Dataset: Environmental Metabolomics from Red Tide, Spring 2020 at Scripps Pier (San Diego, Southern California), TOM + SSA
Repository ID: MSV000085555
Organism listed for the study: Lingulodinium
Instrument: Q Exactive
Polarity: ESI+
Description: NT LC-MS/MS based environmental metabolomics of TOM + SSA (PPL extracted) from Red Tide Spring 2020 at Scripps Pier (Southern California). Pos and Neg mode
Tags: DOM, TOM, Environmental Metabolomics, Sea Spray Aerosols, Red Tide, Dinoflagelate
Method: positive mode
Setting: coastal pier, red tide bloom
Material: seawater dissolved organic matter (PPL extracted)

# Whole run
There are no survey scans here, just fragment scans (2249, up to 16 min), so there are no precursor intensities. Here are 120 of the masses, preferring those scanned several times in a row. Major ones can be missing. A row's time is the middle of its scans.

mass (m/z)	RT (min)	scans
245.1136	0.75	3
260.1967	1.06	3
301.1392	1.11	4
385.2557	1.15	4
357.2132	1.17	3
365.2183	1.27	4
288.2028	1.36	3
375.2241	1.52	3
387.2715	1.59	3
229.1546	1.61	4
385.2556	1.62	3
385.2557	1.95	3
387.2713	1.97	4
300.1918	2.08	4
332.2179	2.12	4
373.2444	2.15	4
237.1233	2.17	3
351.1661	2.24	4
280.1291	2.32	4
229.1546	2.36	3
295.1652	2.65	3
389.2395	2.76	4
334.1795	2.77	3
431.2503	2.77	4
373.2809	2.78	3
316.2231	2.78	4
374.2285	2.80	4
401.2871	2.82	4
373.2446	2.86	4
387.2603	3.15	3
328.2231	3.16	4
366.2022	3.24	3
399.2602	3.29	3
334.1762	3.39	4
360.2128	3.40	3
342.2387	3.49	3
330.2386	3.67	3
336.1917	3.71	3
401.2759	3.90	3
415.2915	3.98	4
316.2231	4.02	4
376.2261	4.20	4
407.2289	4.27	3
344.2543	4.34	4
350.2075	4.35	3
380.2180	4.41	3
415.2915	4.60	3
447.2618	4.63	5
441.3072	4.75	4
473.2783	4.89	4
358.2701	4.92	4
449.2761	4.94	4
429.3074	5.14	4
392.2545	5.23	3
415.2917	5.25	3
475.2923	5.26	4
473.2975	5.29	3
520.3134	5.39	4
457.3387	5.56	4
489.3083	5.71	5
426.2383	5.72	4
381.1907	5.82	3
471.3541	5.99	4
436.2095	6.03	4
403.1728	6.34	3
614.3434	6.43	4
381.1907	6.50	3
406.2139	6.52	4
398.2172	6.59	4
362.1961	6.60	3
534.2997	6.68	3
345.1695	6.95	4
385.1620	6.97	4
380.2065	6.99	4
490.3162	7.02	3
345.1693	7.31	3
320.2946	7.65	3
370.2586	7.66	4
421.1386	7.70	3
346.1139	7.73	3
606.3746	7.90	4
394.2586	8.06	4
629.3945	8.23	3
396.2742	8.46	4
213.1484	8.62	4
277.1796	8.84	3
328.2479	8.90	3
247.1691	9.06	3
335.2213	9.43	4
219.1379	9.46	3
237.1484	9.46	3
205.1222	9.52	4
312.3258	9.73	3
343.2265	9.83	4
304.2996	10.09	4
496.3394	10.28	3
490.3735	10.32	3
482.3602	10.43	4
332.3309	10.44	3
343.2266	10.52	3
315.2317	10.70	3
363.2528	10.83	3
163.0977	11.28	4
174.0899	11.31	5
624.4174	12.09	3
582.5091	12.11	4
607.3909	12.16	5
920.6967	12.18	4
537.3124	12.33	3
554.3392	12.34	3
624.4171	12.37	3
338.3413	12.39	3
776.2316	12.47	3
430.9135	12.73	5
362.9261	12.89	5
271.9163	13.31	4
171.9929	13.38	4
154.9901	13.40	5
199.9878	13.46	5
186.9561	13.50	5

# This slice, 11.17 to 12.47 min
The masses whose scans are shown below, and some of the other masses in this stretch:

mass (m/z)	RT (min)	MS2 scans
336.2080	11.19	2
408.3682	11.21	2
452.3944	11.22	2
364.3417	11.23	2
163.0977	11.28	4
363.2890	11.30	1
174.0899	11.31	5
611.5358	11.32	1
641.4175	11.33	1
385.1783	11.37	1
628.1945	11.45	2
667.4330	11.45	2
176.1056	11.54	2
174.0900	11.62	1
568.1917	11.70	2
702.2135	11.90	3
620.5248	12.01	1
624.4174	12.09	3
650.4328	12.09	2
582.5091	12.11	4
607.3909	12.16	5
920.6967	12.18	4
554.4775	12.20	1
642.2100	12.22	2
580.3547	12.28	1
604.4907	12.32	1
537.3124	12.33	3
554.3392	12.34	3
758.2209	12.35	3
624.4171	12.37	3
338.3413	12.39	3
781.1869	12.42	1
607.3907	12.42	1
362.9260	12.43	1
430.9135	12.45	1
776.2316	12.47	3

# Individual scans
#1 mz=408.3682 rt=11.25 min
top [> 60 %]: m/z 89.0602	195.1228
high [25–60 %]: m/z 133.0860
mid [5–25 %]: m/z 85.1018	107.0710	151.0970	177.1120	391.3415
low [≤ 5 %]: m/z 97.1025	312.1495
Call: [M+NH4]+ of C22H46O5; a weak lead is 2-[2-[2-(2-tetradecoxyethoxy)ethoxy]ethoxy]ethanol, CCCCCCCCCCCCCCOCCOCCOCCOCCO or something close to it.
Assigned peaks:
m/z 85.1018 C6H13+
m/z 107.0710 C4H11O3+
m/z 151.0970 C6H15O4+
m/z 195.1228 C8H19O5+
m/z 391.3415 C22H47O5+ loss of NH3

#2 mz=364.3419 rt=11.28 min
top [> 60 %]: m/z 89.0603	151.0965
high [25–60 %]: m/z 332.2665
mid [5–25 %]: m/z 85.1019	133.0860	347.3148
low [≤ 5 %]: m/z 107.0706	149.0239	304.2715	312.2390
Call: [M+NH4]+ of C20H42O4; a weak lead is 2-[2-(2-tetradecoxyethoxy)ethoxy]ethanol, CCCCCCCCCCCCCCOCCOCCOCCO or something close to it.
Assigned peaks:
m/z 85.1019 C6H13+
m/z 107.0706 C4H11O3+
m/z 151.0965 C6H15O4+

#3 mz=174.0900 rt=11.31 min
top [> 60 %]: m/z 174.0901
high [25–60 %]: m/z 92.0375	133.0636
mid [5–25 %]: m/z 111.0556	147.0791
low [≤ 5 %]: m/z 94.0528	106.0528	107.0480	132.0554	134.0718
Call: Precursor loses HCN to 147.0791. Fragments with one fitting formula: 134.0718 C7H8N3+, 132.0554 C7H6N3+. Formula: undetermined. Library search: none.

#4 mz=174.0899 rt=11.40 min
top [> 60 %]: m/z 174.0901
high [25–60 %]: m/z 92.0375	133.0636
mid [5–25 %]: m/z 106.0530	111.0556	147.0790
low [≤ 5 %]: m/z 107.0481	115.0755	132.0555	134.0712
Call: Precursor loses HCN to 147.0790. Fragments with one fitting formula: 134.0712 C7H8N3+, 132.0555 C7H6N3+, 115.0755 C6H11O2+. Formula: undetermined. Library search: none.

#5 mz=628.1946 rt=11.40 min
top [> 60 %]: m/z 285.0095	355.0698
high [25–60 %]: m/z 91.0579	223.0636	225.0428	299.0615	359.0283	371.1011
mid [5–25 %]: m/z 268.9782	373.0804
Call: Reads as siloxane background ion.

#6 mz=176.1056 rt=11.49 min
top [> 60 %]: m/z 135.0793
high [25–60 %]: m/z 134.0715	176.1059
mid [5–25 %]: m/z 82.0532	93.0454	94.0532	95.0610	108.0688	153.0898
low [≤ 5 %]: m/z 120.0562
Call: Fragments with one fitting formula: 134.0715 C7H8N3+. Formula: undetermined. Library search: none.

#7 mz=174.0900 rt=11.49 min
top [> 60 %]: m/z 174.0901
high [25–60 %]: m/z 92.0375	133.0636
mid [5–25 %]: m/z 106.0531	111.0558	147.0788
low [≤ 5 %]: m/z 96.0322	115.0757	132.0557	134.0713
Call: Precursor loses HCN to 147.0788. Fragments with one fitting formula: 134.0713 C7H8N3+, 132.0557 C7H6N3+, 115.0757 C6H11O2+. Formula: undetermined. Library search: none.

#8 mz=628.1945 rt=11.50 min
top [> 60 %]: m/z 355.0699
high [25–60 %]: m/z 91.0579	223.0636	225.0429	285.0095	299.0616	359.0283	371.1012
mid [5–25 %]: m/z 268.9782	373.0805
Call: Reads as siloxane background ion.

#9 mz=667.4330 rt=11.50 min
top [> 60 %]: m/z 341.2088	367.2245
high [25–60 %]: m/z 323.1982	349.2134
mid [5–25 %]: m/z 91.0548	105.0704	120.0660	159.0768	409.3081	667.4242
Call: Fragments with one fitting formula: 159.0768 C6H11N2O3+, 105.0704 C8H9+, 91.0548 C7H7+. Formula: undetermined. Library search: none.

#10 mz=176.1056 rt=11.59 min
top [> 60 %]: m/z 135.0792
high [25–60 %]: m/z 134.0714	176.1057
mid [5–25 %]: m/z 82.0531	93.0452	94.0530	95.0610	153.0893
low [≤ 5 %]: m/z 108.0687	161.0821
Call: Fragments with one fitting formula: 134.0714 C7H8N3+. Formula: undetermined. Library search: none.

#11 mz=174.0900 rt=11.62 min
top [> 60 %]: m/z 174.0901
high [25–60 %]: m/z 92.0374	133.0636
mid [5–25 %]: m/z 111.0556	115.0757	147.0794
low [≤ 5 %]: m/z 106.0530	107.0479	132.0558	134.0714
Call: Precursor loses HCN to 147.0794. Fragments with one fitting formula: 134.0714 C7H8N3+, 132.0558 C7H6N3+, 115.0757 C6H11O2+. Formula: undetermined. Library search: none.

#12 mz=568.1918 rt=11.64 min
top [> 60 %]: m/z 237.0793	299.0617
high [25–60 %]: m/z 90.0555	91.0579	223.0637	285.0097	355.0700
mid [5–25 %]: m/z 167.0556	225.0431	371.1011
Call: Fragments with one fitting formula: 90.0555 C3H8NO2+. Formula: undetermined. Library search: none.

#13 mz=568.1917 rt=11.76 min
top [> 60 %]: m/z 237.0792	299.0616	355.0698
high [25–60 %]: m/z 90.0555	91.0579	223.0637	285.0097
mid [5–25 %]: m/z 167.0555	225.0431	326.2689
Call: Fragments with one fitting formula: 90.0555 C3H8NO2+. Formula: undetermined. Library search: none.

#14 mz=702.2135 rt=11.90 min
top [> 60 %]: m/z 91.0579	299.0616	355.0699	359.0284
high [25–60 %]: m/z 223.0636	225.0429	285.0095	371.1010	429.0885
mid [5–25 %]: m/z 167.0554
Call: Reads as siloxane background ion.

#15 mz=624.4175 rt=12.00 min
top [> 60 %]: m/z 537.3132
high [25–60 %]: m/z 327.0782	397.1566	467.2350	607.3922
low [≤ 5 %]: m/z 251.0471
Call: Likely formula C38H55O4P ([M+NH4]+, ion C38H59NO4P+).
Assigned peaks:
m/z 327.0782 C18H16O4P+
m/z 397.1566 C23H26O4P+
m/z 467.2350 C28H36O4P+ loss of C10H23N
m/z 537.3132 C33H46O4P+ loss of C5H13N
m/z 607.3922 C38H56O4P+ loss of NH3
Ranked candidates for C38H55O4P [M+NH4]+:
12% CCC(C)(C)c1ccc(OP(=O)(Oc2ccccc2)Oc2ccc(C(C)(C)CC)cc2C(C)(C)CC)c(C(C)(C)CC)c1 (in silico)
3% CCC(C)(C)c1ccc(OP(=O)(Oc2ccc(C(C)(C)CC)cc2)Oc2ccc(C(C)(C)CC)cc2C(C)(C)CC)cc1 (in silico)
85% other

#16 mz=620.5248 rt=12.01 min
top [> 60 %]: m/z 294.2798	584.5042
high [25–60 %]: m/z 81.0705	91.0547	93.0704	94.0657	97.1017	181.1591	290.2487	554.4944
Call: Tentatively the lipid Cer 38:4;O4 (C38H69NO5, [M+H]+).
Assigned peaks:
m/z 81.0705 C6H9+
m/z 91.0547 C7H7+
m/z 93.0704 C7H9+
m/z 94.0657 C6H8N+
m/z 97.1017 C7H13+
m/z 181.1591 C12H21O+
m/z 290.2487 C19H32NO+
m/z 294.2798 C19H36NO+
m/z 554.4944 C37H64NO2+
m/z 584.5042 C38H66NO3+ loss of 2 H2O

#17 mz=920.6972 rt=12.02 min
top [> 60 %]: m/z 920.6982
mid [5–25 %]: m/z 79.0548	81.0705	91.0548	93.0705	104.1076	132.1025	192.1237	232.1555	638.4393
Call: Fragments with one fitting formula: 132.1025 C6H14NO2+, 104.1076 C5H14NO+, 93.0705 C7H9+, 91.0548 C7H7+, 81.0705 C6H9+, 79.0548 C6H7+. Formula: undetermined. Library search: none.

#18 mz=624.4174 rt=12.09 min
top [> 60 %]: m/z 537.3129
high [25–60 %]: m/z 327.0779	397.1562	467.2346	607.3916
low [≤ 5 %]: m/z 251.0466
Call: Likely formula C38H55O4P ([M+NH4]+, ion C38H59NO4P+).
Assigned peaks:
m/z 327.0779 C18H16O4P+
m/z 397.1562 C23H26O4P+
m/z 467.2346 C28H36O4P+ loss of C10H23N
m/z 537.3129 C33H46O4P+ loss of C5H13N
m/z 607.3916 C38H56O4P+ loss of NH3
Ranked candidates for C38H55O4P [M+NH4]+:
12% CCC(C)(C)c1ccc(OP(=O)(Oc2ccccc2)Oc2ccc(C(C)(C)CC)cc2C(C)(C)CC)c(C(C)(C)CC)c1 (in silico)
3% CCC(C)(C)c1ccc(OP(=O)(Oc2ccc(C(C)(C)CC)cc2)Oc2ccc(C(C)(C)CC)cc2C(C)(C)CC)cc1 (in silico)
85% other

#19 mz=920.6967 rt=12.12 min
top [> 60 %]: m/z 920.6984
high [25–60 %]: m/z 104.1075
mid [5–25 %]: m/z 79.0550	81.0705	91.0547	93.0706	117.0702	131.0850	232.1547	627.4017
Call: Fragments with one fitting formula: 117.0702 C9H9+, 104.1075 C5H14NO+, 91.0547 C7H7+. Formula: undetermined. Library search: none.

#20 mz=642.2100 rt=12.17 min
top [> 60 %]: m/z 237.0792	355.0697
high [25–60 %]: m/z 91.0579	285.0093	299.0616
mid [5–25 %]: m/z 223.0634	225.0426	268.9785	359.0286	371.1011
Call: Reads as siloxane background ion.

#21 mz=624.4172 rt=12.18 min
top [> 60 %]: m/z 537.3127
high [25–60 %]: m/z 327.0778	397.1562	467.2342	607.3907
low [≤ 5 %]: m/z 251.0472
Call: Likely formula C38H55O4P ([M+NH4]+, ion C38H59NO4P+).
Assigned peaks:
m/z 327.0778 C18H16O4P+
m/z 397.1562 C23H26O4P+
m/z 467.2342 C28H36O4P+ loss of C10H23N
m/z 537.3127 C33H46O4P+ loss of C5H13N
m/z 607.3907 C38H56O4P+ loss of NH3
Ranked candidates for C38H55O4P [M+NH4]+:
12% CCC(C)(C)c1ccc(OP(=O)(Oc2ccccc2)Oc2ccc(C(C)(C)CC)cc2C(C)(C)CC)c(C(C)(C)CC)c1 (in silico)
3% CCC(C)(C)c1ccc(OP(=O)(Oc2ccc(C(C)(C)CC)cc2)Oc2ccc(C(C)(C)CC)cc2C(C)(C)CC)cc1 (in silico)
85% other

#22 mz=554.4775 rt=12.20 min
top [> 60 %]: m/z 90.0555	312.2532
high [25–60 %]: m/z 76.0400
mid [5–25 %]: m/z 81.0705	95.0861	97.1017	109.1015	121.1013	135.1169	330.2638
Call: Likely formula C33H63NO5 ([M+H]+, ion C33H64NO5+).
Assigned peaks:
m/z 76.0400 C2H6NO2+
m/z 81.0705 C6H9+
m/z 90.0555 C3H8NO2+
m/z 95.0861 C7H11+
m/z 97.1017 C7H13+
m/z 109.1015 C8H13+
m/z 121.1013 C9H13+
m/z 135.1169 C10H15+
m/z 312.2532 C18H34NO3+
m/z 330.2638 C18H36NO4+
Ranked candidates for C33H63NO5 [M+H]+:
10% Topostin B-553, CCCCCCCCCCCCCC(CC(=O)NCC(=O)O)OC(=O)CCCCCCCCCCCC(C)C
5% CC(C)CCCCCCCCCCCC(=O)OC(CCCCCCCCCCC(C)C)CC(=O)NCC(=O)O
85% other

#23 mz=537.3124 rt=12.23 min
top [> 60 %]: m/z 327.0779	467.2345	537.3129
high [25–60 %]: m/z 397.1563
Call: Likely formula C33H45O4P ([M+H]+, ion C33H46O4P+). Class: Organic phosphoric acids and derivatives.
Assigned peaks:
m/z 327.0779 C18H16O4P+
m/z 397.1563 C23H26O4P+ loss of C10H20
m/z 467.2345 C28H36O4P+ loss of C5H10
m/z 537.3129 C33H46O4P+ precursor
Ranked candidates for C33H45O4P [M+H]+:
49% tris[4-(2-methylbutan-2-yl)phenyl] phosphate, CCC(C)(C)c1ccc(OP(=O)(Oc2ccc(C(C)(C)CC)cc2)Oc2ccc(C(C)(C)CC)cc2)cc1
3% tris[2-(2-methylbutan-2-yl)phenyl] phosphate, CCC(C)(C)c1ccccc1OP(=O)(Oc1ccccc1C(C)(C)CC)Oc1ccccc1C(C)(C)CC
3% tris(4-pentan-3-ylphenyl) phosphate, CCC(CC)c1ccc(OP(=O)(Oc2ccc(C(CC)CC)cc2)Oc2ccc(C(CC)CC)cc2)cc1
45% other

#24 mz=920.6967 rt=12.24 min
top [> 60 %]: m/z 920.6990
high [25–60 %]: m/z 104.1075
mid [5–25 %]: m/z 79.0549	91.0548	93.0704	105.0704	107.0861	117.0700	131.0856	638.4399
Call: Fragments with one fitting formula: 131.0856 C10H11+, 117.0700 C9H9+, 107.0861 C8H11+, 105.0704 C8H9+, 104.1075 C5H14NO+, 93.0704 C7H9+, 91.0548 C7H7+. Formula: undetermined. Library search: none.

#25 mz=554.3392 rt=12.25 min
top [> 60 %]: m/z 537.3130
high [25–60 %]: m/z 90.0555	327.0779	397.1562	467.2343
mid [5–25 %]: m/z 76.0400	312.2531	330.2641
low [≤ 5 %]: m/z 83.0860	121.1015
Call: Comes out with scan 23, and the two masses fit one molecule, C33H45O4P, as [M+H]+ there and [M+NH4]+ here. So this ion is probably C33H49NO4P+.
Assigned peaks:
m/z 327.0779 C18H16O4P+
m/z 397.1562 C23H26O4P+ loss of C10H23N
m/z 467.2343 C28H36O4P+ loss of C5H13N
m/z 537.3130 C33H46O4P+ loss of NH3
Ranked candidates for C33H45O4P [M+NH4]+:
46% tris[4-(2-methylbutan-2-yl)phenyl] phosphate, CCC(C)(C)c1ccc(OP(=O)(Oc2ccc(C(C)(C)CC)cc2)Oc2ccc(C(C)(C)CC)cc2)cc1
5% tris(4-pentylphenyl) phosphate, CCCCCc1ccc(OP(=O)(Oc2ccc(CCCCC)cc2)Oc2ccc(CCCCC)cc2)cc1
49% other

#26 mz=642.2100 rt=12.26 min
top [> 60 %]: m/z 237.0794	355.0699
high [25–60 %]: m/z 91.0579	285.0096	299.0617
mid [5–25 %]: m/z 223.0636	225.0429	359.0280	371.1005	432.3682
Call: Reads as siloxane background ion.

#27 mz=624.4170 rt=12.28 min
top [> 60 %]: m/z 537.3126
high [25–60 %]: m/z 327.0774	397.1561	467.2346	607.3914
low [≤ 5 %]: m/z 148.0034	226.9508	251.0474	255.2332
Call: Likely formula C38H55O4P ([M+NH4]+, ion C38H59NO4P+).
Assigned peaks:
m/z 397.1561 C23H26O4P+
m/z 467.2346 C28H36O4P+ loss of C10H23N
m/z 537.3126 C33H46O4P+ loss of C5H13N
m/z 607.3914 C38H56O4P+ loss of NH3
Ranked candidates for C38H55O4P [M+NH4]+:
12% CCC(C)(C)c1ccc(OP(=O)(Oc2ccccc2)Oc2ccc(C(C)(C)CC)cc2C(C)(C)CC)c(C(C)(C)CC)c1 (in silico)
3% CCC(C)(C)c1ccc(OP(=O)(Oc2ccc(C(C)(C)CC)cc2)Oc2ccc(C(C)(C)CC)cc2C(C)(C)CC)cc1 (in silico)
85% other

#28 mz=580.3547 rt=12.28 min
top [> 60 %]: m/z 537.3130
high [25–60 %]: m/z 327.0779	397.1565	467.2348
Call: Formula candidates: C35H51NO4P+, score 0.29. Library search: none.

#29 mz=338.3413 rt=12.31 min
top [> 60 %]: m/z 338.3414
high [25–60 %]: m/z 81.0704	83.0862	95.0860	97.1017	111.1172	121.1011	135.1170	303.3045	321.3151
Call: Likely formula C22H43NO ([M+H]+, ion C22H44NO+).
Assigned peaks:
m/z 81.0704 C6H9+
m/z 83.0862 C6H11+
m/z 95.0860 C7H11+
m/z 97.1017 C7H13+
m/z 111.1172 C8H15+
m/z 121.1011 C9H13+
m/z 135.1170 C10H15+
m/z 303.3045 C22H39+ loss of H2O + NH3
m/z 321.3151 C22H41O+ loss of NH3
m/z 338.3414 C22H44NO+ precursor

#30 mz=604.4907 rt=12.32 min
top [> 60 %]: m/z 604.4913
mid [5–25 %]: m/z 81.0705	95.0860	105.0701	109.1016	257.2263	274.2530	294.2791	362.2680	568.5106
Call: Likely formula C35H67NO5 ([M+Na]+, ion C35H67NNaO5+). Class: Carboxylic acids and derivatives. This ion alone may not settle the call.
Assigned peaks:
m/z 81.0705 C6H9+
m/z 95.0860 C7H11+
m/z 105.0701 C8H9+
m/z 109.1016 C8H13+
m/z 257.2263 C19H29+
m/z 274.2530 C19H32N+
m/z 294.2791 C19H36NO+
m/z 362.2680 C20H37NNaO3+
m/z 604.4913 C35H67NNaO5+ precursor

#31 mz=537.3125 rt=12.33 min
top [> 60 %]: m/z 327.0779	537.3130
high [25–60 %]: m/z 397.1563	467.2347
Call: Likely formula C33H45O4P ([M+H]+, ion C33H46O4P+).
Assigned peaks:
m/z 327.0779 C18H16O4P+
m/z 397.1563 C23H26O4P+ loss of C10H20
m/z 467.2347 C28H36O4P+ loss of C5H10
m/z 537.3130 C33H46O4P+ precursor
Ranked candidates for C33H45O4P [M+H]+:
49% tris[4-(2-methylbutan-2-yl)phenyl] phosphate, CCC(C)(C)c1ccc(OP(=O)(Oc2ccc(C(C)(C)CC)cc2)Oc2ccc(C(C)(C)CC)cc2)cc1
3% tris[2-(2-methylbutan-2-yl)phenyl] phosphate, CCC(C)(C)c1ccccc1OP(=O)(Oc1ccccc1C(C)(C)CC)Oc1ccccc1C(C)(C)CC
3% tris(4-pentan-3-ylphenyl) phosphate, CCC(CC)c1ccc(OP(=O)(Oc2ccc(C(CC)CC)cc2)Oc2ccc(C(CC)CC)cc2)cc1
45% other

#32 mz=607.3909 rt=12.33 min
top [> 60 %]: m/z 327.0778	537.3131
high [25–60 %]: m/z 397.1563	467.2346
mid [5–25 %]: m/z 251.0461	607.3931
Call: This mass peaks at the same time as that of scan 15, and together they fit one molecule, C38H55O4P, as [M+NH4]+ there and [M+H]+ here. The ion is then C38H56O4P+.
Assigned peaks:
m/z 327.0778 C18H16O4P+
m/z 397.1563 C23H26O4P+
m/z 467.2346 C28H36O4P+ loss of C10H20
m/z 537.3131 C33H46O4P+ loss of C5H10
m/z 607.3931 C38H56O4P+ precursor
Ranked candidates for C38H55O4P [M+H]+:
10% CCC(C)(C)c1ccc(OP(=O)(Oc2ccccc2)Oc2ccc(C(C)(C)CC)cc2C(C)(C)CC)c(C(C)(C)CC)c1 (in silico)
6% CCC(C)(C)c1ccc(OP(=O)(Oc2ccc(C(C)(C)CC)cc2)Oc2ccc(C(C)(C)CC)cc2C(C)(C)CC)cc1 (in silico)
84% other

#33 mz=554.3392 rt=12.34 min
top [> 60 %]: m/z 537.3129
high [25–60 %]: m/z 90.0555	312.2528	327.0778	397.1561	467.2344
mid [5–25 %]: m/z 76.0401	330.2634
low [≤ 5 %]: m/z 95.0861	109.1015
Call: Appears at about the same time as scan 23, and the two masses fit one molecule, C33H45O4P, as [M+H]+ there and [M+NH4]+ here. That would make the ion C33H49NO4P+.
Assigned peaks:
m/z 95.0861 C7H11+
m/z 109.1015 C8H13+
m/z 327.0778 C18H16O4P+
m/z 397.1561 C23H26O4P+ loss of C10H23N
m/z 467.2344 C28H36O4P+ loss of C5H13N
m/z 537.3129 C33H46O4P+ loss of NH3
Ranked candidates for C33H45O4P [M+NH4]+:
46% tris[4-(2-methylbutan-2-yl)phenyl] phosphate, CCC(C)(C)c1ccc(OP(=O)(Oc2ccc(C(C)(C)CC)cc2)Oc2ccc(C(C)(C)CC)cc2)cc1
5% tris(4-pentylphenyl) phosphate, CCCCCc1ccc(OP(=O)(Oc2ccc(CCCCC)cc2)Oc2ccc(CCCCC)cc2)cc1
49% other

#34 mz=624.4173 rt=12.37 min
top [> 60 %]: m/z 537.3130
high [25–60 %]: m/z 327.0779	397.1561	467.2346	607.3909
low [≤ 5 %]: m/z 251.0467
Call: Likely formula C38H55O4P ([M+NH4]+, ion C38H59NO4P+).
Assigned peaks:
m/z 327.0779 C18H16O4P+
m/z 397.1561 C23H26O4P+
m/z 467.2346 C28H36O4P+ loss of C10H23N
m/z 537.3130 C33H46O4P+ loss of C5H13N
m/z 607.3909 C38H56O4P+ loss of NH3
Ranked candidates for C38H55O4P [M+NH4]+:
12% CCC(C)(C)c1ccc(OP(=O)(Oc2ccccc2)Oc2ccc(C(C)(C)CC)cc2C(C)(C)CC)c(C(C)(C)CC)c1 (in silico)
3% CCC(C)(C)c1ccc(OP(=O)(Oc2ccc(C(C)(C)CC)cc2)Oc2ccc(C(C)(C)CC)cc2C(C)(C)CC)cc1 (in silico)
85% other

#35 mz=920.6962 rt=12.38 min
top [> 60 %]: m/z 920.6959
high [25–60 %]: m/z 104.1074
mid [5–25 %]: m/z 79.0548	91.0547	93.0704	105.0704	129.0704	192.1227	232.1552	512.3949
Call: Fragments with one fitting formula: 129.0704 C10H9+, 105.0704 C8H9+, 104.1074 C5H14NO+, 93.0704 C7H9+, 91.0547 C7H7+, 79.0548 C6H7+. Formula: undetermined. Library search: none.

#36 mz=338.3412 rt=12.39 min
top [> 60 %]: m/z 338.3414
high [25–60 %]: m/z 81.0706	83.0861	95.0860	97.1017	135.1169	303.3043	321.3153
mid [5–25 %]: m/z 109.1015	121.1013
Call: Likely formula C22H43NO ([M+H]+, ion C22H44NO+).
Assigned peaks:
m/z 81.0706 C6H9+
m/z 83.0861 C6H11+
m/z 95.0860 C7H11+
m/z 97.1017 C7H13+
m/z 109.1015 C8H13+
m/z 121.1013 C9H13+
m/z 135.1169 C10H15+
m/z 303.3043 C22H39+ loss of H2O + NH3
m/z 321.3153 C22H41O+ loss of NH3
m/z 338.3414 C22H44NO+ precursor

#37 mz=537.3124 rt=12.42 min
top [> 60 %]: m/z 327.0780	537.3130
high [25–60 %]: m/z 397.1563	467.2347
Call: Likely formula C33H45O4P ([M+H]+, ion C33H46O4P+).
Assigned peaks:
m/z 327.0780 C18H16O4P+
m/z 397.1563 C23H26O4P+ loss of C10H20
m/z 467.2347 C28H36O4P+ loss of C5H10
m/z 537.3130 C33H46O4P+ precursor
Ranked candidates for C33H45O4P [M+H]+:
49% tris[4-(2-methylbutan-2-yl)phenyl] phosphate, CCC(C)(C)c1ccc(OP(=O)(Oc2ccc(C(C)(C)CC)cc2)Oc2ccc(C(C)(C)CC)cc2)cc1
3% tris[2-(2-methylbutan-2-yl)phenyl] phosphate, CCC(C)(C)c1ccccc1OP(=O)(Oc1ccccc1C(C)(C)CC)Oc1ccccc1C(C)(C)CC
3% tris(4-pentan-3-ylphenyl) phosphate, CCC(CC)c1ccc(OP(=O)(Oc2ccc(C(CC)CC)cc2)Oc2ccc(C(CC)CC)cc2)cc1
45% other

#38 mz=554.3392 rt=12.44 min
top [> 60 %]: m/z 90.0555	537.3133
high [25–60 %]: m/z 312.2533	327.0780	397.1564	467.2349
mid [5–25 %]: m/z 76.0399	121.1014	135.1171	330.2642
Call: This mass peaks at the same time as that of scan 23, and the two masses fit one molecule, C33H45O4P, as [M+H]+ there and [M+NH4]+ here. The ion is then C33H49NO4P+.
Assigned peaks:
m/z 121.1014 C9H13+
m/z 135.1171 C10H15+
m/z 327.0780 C18H16O4P+
m/z 397.1564 C23H26O4P+ loss of C10H23N
m/z 467.2349 C28H36O4P+ loss of C5H13N
m/z 537.3133 C33H46O4P+ loss of NH3
Ranked candidates for C33H45O4P [M+NH4]+:
46% tris[4-(2-methylbutan-2-yl)phenyl] phosphate, CCC(C)(C)c1ccc(OP(=O)(Oc2ccc(C(C)(C)CC)cc2)Oc2ccc(C(C)(C)CC)cc2)cc1
5% tris(4-pentylphenyl) phosphate, CCCCCc1ccc(OP(=O)(Oc2ccc(CCCCC)cc2)Oc2ccc(CCCCC)cc2)cc1
49% other

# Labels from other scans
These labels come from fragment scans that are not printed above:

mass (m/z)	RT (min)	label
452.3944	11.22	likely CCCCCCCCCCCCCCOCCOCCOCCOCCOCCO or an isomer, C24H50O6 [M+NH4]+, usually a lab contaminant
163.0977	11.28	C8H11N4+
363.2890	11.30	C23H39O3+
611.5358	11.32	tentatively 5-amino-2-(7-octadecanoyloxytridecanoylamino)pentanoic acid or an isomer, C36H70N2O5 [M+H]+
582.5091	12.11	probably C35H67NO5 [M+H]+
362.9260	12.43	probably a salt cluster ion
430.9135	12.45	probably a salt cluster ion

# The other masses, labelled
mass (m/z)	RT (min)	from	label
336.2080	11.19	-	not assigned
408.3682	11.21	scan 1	tentatively 2-[2-[2-(2-tetradecoxyethoxy)ethoxy]ethoxy]ethanol or an isomer, C22H46O5 [M+NH4]+, usually a lab contaminant
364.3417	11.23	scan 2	tentatively 2-[2-(2-tetradecoxyethoxy)ethoxy]ethanol or an isomer, C20H42O4 [M+NH4]+, usually a lab contaminant
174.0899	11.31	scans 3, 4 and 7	not assigned
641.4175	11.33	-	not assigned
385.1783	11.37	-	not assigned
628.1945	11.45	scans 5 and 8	probably a siloxane background ion
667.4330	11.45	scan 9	not assigned
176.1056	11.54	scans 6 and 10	not assigned
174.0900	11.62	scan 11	not assigned
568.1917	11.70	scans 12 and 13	not assigned
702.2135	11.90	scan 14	probably a siloxane background ion
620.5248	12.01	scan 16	tentatively Cer 38:4;O4, C38H69NO5 [M+H]+
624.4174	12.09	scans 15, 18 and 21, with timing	probably [M+NH4]+ of the molecule that gives 607.3909 (C38H55O4P)
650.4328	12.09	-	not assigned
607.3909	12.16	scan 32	probably C38H55O4P [M+H]+
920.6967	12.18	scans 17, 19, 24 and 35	not assigned
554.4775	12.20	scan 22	probably C33H63NO5 [M+H]+
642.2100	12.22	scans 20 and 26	probably a siloxane background ion
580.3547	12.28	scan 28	not assigned
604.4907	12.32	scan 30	probably C35H67NO5 [M+Na]+
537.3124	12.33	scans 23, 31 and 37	probably C33H45O4P [M+H]+
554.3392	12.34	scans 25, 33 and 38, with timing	probably [M+NH4]+ of the molecule that gives 537.3124 (C33H45O4P)
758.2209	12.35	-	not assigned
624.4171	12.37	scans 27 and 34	probably C38H55O4P [M+NH4]+
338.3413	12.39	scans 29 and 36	probably C22H43NO [M+H]+
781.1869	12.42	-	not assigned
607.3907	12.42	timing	probably [M+H]+ of the molecule that gives 624.4171 (C38H55O4P)
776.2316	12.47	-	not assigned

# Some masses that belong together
- At 12.16 min, 2 masses probably come from one molecule, C38H55O4P: 607.3909 [M+H]+ and 624.4174 [M+NH4]+.
- At 12.33 min, 2 masses probably come from one molecule, C33H45O4P: 537.3124 [M+H]+ and 554.3392 [M+NH4]+.
- At 12.37 min, 2 masses probably come from one molecule, C38H55O4P: 624.4171 [M+NH4]+ and 607.3907 [M+H]+.